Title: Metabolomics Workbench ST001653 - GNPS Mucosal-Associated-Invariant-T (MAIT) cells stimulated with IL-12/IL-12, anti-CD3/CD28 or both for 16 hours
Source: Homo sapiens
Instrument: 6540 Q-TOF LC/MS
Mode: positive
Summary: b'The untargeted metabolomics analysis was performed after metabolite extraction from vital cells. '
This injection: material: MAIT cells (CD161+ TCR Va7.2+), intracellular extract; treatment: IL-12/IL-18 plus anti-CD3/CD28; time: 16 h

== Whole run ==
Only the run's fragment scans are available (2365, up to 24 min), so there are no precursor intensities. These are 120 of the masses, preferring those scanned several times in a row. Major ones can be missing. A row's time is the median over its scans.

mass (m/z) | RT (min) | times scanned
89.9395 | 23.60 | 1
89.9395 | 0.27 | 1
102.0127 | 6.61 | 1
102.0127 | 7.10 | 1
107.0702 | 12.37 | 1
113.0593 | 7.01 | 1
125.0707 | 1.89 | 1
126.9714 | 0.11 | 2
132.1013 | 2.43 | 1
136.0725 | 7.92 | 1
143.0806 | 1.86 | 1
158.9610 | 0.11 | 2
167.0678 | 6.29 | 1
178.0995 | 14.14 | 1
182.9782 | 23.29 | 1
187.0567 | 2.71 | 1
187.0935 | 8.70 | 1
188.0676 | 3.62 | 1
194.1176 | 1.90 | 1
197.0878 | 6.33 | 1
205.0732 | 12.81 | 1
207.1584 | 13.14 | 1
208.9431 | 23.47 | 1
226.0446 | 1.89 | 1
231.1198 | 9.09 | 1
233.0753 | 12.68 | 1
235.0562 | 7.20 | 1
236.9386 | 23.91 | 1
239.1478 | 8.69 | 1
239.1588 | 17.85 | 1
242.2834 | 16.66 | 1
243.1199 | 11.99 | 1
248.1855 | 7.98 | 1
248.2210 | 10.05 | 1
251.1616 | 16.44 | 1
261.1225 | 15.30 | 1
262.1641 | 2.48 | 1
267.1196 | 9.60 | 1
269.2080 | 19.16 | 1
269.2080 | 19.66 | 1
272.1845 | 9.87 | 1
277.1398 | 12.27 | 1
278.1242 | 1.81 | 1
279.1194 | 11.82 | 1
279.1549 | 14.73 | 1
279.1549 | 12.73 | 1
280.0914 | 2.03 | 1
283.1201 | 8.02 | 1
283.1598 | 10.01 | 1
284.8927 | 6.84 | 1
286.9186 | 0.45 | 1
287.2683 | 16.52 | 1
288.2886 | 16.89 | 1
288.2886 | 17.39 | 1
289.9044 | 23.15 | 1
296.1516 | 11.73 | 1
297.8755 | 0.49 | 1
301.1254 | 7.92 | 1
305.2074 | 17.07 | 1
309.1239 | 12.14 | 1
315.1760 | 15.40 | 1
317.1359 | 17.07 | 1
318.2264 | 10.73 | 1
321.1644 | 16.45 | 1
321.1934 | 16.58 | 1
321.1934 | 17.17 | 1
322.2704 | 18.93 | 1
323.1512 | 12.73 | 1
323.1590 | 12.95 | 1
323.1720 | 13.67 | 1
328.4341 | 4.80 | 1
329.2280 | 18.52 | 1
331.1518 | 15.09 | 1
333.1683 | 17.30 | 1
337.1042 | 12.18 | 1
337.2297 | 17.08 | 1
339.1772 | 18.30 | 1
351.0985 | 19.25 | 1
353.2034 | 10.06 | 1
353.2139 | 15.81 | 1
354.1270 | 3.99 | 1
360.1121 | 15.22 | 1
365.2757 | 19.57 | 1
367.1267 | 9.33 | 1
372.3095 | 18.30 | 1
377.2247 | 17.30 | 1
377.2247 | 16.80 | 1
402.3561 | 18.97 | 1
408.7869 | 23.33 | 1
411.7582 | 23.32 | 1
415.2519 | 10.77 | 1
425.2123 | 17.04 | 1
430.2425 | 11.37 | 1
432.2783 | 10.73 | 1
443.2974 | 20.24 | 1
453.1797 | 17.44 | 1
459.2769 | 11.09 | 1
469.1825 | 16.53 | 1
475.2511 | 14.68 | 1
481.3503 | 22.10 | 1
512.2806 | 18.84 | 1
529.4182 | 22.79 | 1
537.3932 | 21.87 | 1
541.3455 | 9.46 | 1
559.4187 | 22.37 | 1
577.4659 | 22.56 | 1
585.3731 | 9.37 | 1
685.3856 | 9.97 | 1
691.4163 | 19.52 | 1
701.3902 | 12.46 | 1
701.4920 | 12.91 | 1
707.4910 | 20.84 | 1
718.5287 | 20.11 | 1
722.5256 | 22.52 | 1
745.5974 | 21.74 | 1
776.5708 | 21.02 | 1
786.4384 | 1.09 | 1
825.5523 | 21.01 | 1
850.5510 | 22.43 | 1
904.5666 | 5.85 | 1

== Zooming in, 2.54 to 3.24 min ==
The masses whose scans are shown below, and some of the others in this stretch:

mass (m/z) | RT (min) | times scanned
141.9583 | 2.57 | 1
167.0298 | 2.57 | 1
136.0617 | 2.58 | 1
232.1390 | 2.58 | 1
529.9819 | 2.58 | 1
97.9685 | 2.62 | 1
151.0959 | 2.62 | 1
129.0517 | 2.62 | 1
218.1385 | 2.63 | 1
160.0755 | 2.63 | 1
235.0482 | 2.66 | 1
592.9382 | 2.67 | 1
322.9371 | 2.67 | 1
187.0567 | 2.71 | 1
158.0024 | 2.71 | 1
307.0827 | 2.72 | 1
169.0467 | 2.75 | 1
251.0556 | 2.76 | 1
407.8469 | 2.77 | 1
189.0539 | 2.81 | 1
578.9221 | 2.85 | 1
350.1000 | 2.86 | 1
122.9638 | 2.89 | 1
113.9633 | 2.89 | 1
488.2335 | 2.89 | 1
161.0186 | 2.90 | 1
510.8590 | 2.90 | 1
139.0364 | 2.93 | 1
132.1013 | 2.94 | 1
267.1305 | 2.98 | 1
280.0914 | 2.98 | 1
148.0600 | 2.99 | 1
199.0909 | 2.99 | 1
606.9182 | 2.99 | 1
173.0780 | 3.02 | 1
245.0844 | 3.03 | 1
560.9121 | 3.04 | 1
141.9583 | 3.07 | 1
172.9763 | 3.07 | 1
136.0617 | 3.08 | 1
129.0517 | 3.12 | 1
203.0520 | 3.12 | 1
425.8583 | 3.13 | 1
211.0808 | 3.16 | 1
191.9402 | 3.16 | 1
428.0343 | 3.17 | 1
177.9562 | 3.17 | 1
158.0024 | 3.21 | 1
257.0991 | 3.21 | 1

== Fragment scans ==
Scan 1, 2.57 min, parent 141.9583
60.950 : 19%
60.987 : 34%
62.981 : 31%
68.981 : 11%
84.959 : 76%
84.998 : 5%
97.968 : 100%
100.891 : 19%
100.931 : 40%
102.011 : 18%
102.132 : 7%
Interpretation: Reads as inorganic or metal-containing ion. Estimated probability 0.80.

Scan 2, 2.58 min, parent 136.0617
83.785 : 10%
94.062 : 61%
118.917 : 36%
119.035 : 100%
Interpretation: Ion formula C5H6N5+; adduct and structure open. Estimated probability 1.00.
Annotated peaks:
119.035: C5H3N4+ (loss of NH3)

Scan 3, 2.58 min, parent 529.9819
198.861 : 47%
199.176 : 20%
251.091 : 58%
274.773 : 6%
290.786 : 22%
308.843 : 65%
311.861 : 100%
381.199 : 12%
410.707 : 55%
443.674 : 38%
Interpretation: Reads as inorganic or metal-containing ion. Estimated probability 0.65.

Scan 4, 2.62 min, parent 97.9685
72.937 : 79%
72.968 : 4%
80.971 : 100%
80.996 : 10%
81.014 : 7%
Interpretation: Reads as inorganic or metal-containing ion. A better scan would help confirm this. Estimated probability 0.78.

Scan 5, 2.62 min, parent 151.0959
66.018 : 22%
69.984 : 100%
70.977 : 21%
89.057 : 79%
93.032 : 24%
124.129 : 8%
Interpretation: Tentative composition C6H15O4+. Much of the strong signal is not assigned to this ion.

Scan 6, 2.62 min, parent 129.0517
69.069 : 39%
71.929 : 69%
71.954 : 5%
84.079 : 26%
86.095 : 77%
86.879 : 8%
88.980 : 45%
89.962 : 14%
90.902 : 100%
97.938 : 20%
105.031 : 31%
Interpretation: Reads as inorganic or metal-containing ion. A better scan would help confirm this. Estimated probability 0.66.

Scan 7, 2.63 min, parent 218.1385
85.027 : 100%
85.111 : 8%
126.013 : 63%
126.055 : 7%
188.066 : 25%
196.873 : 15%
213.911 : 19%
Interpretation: Ion formula C10H20NO4+; adduct and structure open. Much of the strong signal is not assigned to this ion.

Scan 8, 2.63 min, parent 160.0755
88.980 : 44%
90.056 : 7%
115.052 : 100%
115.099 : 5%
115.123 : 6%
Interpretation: Tentative composition C10H10NO+. Much of the strong signal is not assigned to this ion.

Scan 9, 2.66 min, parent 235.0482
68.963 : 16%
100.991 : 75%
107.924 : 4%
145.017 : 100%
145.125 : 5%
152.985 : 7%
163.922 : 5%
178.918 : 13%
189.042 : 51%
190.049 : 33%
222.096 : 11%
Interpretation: Reads as calcium adduct ion (CaC7H15O6+). Estimated probability 0.66.

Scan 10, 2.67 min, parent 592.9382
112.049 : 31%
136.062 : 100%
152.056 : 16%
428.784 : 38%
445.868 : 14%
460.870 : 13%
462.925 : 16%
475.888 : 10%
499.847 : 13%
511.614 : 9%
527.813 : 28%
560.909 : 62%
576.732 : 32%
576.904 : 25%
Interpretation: Reads as inorganic or metal-containing ion. Estimated probability 0.65.

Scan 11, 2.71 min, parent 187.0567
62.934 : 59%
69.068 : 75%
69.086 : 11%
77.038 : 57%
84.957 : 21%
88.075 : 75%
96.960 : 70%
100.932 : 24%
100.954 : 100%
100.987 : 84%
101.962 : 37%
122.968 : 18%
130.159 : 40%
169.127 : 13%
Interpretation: No annotation.

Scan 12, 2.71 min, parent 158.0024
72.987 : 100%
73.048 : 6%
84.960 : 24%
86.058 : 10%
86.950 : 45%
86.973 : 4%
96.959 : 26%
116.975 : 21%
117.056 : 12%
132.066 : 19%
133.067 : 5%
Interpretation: Reads as inorganic or metal-containing ion. A better scan would help confirm this. Estimated probability 0.74.

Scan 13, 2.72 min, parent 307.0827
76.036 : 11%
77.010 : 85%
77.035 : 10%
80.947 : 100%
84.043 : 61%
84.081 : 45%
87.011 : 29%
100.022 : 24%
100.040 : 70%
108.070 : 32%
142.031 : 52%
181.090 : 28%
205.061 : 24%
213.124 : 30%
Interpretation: Not annotated.

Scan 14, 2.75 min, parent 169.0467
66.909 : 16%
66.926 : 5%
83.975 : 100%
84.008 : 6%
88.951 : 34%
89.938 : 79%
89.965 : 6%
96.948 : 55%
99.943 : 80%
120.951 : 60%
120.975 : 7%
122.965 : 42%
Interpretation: Tentative composition C6H10NaO4+. A better scan would help confirm this. Much of the strong signal is not assigned to this ion.

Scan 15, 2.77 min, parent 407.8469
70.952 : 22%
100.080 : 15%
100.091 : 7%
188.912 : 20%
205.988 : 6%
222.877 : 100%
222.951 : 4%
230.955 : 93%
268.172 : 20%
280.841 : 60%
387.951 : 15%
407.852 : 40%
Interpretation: Reads as inorganic or metal-containing ion. Estimated probability 0.65.

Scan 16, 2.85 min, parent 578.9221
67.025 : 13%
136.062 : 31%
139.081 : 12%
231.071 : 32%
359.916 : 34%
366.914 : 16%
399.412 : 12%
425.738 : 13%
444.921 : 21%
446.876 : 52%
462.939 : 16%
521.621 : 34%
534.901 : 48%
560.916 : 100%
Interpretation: Reads as inorganic or metal-containing ion. Estimated probability 0.65.

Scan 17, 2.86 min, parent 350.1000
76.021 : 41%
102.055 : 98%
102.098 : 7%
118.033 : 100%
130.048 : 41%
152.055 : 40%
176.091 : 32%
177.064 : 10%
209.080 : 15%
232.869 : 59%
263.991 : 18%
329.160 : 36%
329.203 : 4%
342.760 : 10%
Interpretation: Precursor loses C2H8NO4P to 209.080.

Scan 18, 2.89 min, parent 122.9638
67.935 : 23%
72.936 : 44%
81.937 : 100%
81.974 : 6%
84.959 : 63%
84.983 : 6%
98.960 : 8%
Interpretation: Reads as inorganic or metal-containing ion. Estimated probability 0.80.

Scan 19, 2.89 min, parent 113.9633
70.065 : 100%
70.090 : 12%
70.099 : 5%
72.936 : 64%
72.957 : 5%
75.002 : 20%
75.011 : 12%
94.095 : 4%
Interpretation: Reads as inorganic or metal-containing ion. A better scan would help confirm this. Estimated probability 0.73.

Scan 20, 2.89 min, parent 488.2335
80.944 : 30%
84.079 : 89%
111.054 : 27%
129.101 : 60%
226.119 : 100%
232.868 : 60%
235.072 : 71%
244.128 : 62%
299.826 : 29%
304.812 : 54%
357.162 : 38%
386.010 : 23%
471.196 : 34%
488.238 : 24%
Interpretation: Tentative composition C20H34N5O9+.

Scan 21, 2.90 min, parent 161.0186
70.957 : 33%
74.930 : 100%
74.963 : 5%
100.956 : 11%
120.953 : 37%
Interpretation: Reads as inorganic or metal-containing ion. Estimated probability 0.65.

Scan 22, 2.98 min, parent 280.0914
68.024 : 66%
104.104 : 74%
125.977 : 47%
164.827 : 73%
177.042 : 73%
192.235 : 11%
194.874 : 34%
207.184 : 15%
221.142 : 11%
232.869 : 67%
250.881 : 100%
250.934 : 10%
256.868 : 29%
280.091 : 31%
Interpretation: Tentative composition C8H20NNaO6P+. A better scan would help confirm this. Much of the strong signal is not assigned to this ion.

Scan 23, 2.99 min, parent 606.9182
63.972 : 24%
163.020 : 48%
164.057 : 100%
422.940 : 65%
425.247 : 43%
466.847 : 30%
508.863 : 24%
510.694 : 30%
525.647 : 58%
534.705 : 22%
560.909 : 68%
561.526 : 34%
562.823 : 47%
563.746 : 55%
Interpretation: Reads as inorganic or metal-containing ion. Estimated probability 0.65.

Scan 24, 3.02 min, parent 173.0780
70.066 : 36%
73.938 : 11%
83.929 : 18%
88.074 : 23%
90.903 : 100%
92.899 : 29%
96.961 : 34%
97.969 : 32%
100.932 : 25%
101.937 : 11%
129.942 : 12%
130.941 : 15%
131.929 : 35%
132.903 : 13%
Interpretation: Reads as inorganic or metal-containing ion. Estimated probability 0.80.

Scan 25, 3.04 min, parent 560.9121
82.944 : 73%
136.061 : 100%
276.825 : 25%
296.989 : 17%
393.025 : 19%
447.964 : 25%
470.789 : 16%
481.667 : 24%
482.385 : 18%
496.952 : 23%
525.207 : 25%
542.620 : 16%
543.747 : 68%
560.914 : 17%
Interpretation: Reads as inorganic or metal-containing ion. Estimated probability 0.65.

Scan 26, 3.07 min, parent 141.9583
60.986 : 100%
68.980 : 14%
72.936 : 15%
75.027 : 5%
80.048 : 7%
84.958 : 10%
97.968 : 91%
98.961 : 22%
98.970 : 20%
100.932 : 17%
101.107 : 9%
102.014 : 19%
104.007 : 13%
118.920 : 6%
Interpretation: Reads as inorganic or metal-containing ion. Estimated probability 0.80.

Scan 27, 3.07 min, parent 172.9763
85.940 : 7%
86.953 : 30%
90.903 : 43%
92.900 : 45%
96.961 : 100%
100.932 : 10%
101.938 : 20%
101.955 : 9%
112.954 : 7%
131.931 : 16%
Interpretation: Reads as inorganic or metal-containing ion. Estimated probability 0.80.

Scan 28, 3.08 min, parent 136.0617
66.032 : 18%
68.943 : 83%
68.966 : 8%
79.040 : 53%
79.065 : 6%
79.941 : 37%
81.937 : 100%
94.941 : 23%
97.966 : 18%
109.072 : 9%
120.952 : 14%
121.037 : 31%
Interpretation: Tentative composition C5H6N5+. Much of the strong signal is not assigned to this ion.

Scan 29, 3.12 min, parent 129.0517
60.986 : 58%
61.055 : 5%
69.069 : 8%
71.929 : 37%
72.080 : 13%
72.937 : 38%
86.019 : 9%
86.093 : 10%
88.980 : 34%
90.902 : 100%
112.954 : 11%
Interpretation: Reads as inorganic or metal-containing ion. Estimated probability 0.80.

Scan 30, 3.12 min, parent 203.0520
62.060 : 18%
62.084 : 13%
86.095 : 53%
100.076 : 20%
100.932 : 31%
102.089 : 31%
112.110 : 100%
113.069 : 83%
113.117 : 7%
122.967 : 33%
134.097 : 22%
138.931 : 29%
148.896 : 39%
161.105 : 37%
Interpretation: No confident match or formula.

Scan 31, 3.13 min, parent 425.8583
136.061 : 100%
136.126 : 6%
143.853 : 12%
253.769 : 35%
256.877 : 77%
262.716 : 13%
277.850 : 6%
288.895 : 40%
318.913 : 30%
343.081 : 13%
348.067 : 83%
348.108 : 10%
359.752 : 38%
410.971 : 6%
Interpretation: Reads as inorganic or metal-containing ion. Estimated probability 0.65.

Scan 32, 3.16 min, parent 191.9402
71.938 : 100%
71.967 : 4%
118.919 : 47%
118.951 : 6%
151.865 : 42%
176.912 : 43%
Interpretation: Reads as inorganic or metal-containing ion. Estimated probability 0.65.

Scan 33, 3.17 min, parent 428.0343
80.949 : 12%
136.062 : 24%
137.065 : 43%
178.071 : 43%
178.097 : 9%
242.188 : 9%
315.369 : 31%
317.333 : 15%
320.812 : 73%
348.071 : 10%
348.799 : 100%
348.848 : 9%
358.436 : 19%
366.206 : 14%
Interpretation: Tentative composition C10H16N5O10P2+. A better scan would help confirm this. Much of the strong signal is not assigned to this ion.

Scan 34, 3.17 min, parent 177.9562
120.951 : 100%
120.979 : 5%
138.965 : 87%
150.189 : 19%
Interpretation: Reads as inorganic or metal-containing ion. Estimated probability 0.65.

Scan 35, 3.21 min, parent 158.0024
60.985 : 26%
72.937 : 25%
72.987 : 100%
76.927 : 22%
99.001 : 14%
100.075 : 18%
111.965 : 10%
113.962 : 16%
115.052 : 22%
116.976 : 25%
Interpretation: Reads as inorganic or metal-containing ion. Estimated probability 0.80.

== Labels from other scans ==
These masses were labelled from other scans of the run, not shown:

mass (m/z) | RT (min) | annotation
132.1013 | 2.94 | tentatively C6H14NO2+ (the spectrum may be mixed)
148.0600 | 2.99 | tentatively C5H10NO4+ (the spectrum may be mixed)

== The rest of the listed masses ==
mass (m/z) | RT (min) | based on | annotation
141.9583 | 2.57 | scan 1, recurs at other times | probably an inorganic or metal-containing ion (perhaps background, or a peak's tail)
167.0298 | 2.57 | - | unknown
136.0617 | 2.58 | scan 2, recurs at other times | C5H6N5+ (perhaps background, or a peak's tail)
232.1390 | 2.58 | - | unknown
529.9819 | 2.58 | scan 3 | probably an inorganic or metal-containing ion
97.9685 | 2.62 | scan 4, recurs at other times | probably an inorganic or metal-containing ion (perhaps background, or a peak's tail)
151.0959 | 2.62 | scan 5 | tentatively C6H15O4+ (the spectrum may be mixed)
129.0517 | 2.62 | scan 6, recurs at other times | probably an inorganic or metal-containing ion (perhaps background, or a peak's tail)
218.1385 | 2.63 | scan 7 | probably C10H20NO4+ (the spectrum may be mixed)
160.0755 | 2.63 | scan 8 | tentatively C10H10NO+ (the spectrum may be mixed)
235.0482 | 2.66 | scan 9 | probably a calcium adduct ion
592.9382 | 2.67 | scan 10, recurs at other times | probably an inorganic or metal-containing ion (perhaps background, or a peak's tail)
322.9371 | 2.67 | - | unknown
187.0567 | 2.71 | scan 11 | unknown
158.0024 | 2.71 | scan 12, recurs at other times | probably an inorganic or metal-containing ion (perhaps background, or a peak's tail)
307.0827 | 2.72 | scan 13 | unknown
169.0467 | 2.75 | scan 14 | tentatively C6H10NaO4+ (the spectrum may be mixed)
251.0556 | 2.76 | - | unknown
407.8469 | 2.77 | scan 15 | probably an inorganic or metal-containing ion
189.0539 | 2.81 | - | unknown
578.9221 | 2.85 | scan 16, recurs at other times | probably an inorganic or metal-containing ion (perhaps background, or a peak's tail)
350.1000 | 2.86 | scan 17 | unknown
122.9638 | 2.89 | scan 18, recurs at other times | probably an inorganic or metal-containing ion (perhaps background, or a peak's tail)
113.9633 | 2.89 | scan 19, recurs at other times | probably an inorganic or metal-containing ion (perhaps background, or a peak's tail)
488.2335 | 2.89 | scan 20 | tentatively C20H34N5O9+
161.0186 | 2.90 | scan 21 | probably an inorganic or metal-containing ion
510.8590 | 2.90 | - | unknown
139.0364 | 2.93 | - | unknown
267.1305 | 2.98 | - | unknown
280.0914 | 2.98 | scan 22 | tentatively C8H20NNaO6P+ (the spectrum may be mixed)
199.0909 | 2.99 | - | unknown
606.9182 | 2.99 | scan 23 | probably an inorganic or metal-containing ion
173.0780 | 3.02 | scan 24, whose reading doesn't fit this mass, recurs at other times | unknown (perhaps background, or a peak's tail)
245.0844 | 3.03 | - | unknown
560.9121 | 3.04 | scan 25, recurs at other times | probably an inorganic or metal-containing ion (perhaps background, or a peak's tail)
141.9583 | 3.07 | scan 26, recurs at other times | probably an inorganic or metal-containing ion (perhaps background, or a peak's tail)
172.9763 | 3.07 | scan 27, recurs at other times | probably an inorganic or metal-containing ion (perhaps background, or a peak's tail)
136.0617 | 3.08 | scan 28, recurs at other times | tentatively C5H6N5+ (the spectrum may be mixed) (perhaps background, or a peak's tail)
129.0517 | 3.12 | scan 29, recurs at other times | probably an inorganic or metal-containing ion (perhaps background, or a peak's tail)
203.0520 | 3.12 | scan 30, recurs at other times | unknown (perhaps background, or a peak's tail)
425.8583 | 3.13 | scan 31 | probably an inorganic or metal-containing ion
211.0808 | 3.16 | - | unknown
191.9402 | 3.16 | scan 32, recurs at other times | probably an inorganic or metal-containing ion (perhaps background, or a peak's tail)
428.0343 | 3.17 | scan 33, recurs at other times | tentatively C10H16N5O10P2+ (the spectrum may be mixed) (perhaps background, or a peak's tail)
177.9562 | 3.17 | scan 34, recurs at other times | probably an inorganic or metal-containing ion (perhaps background, or a peak's tail)
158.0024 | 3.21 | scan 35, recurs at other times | probably an inorganic or metal-containing ion (perhaps background, or a peak's tail)
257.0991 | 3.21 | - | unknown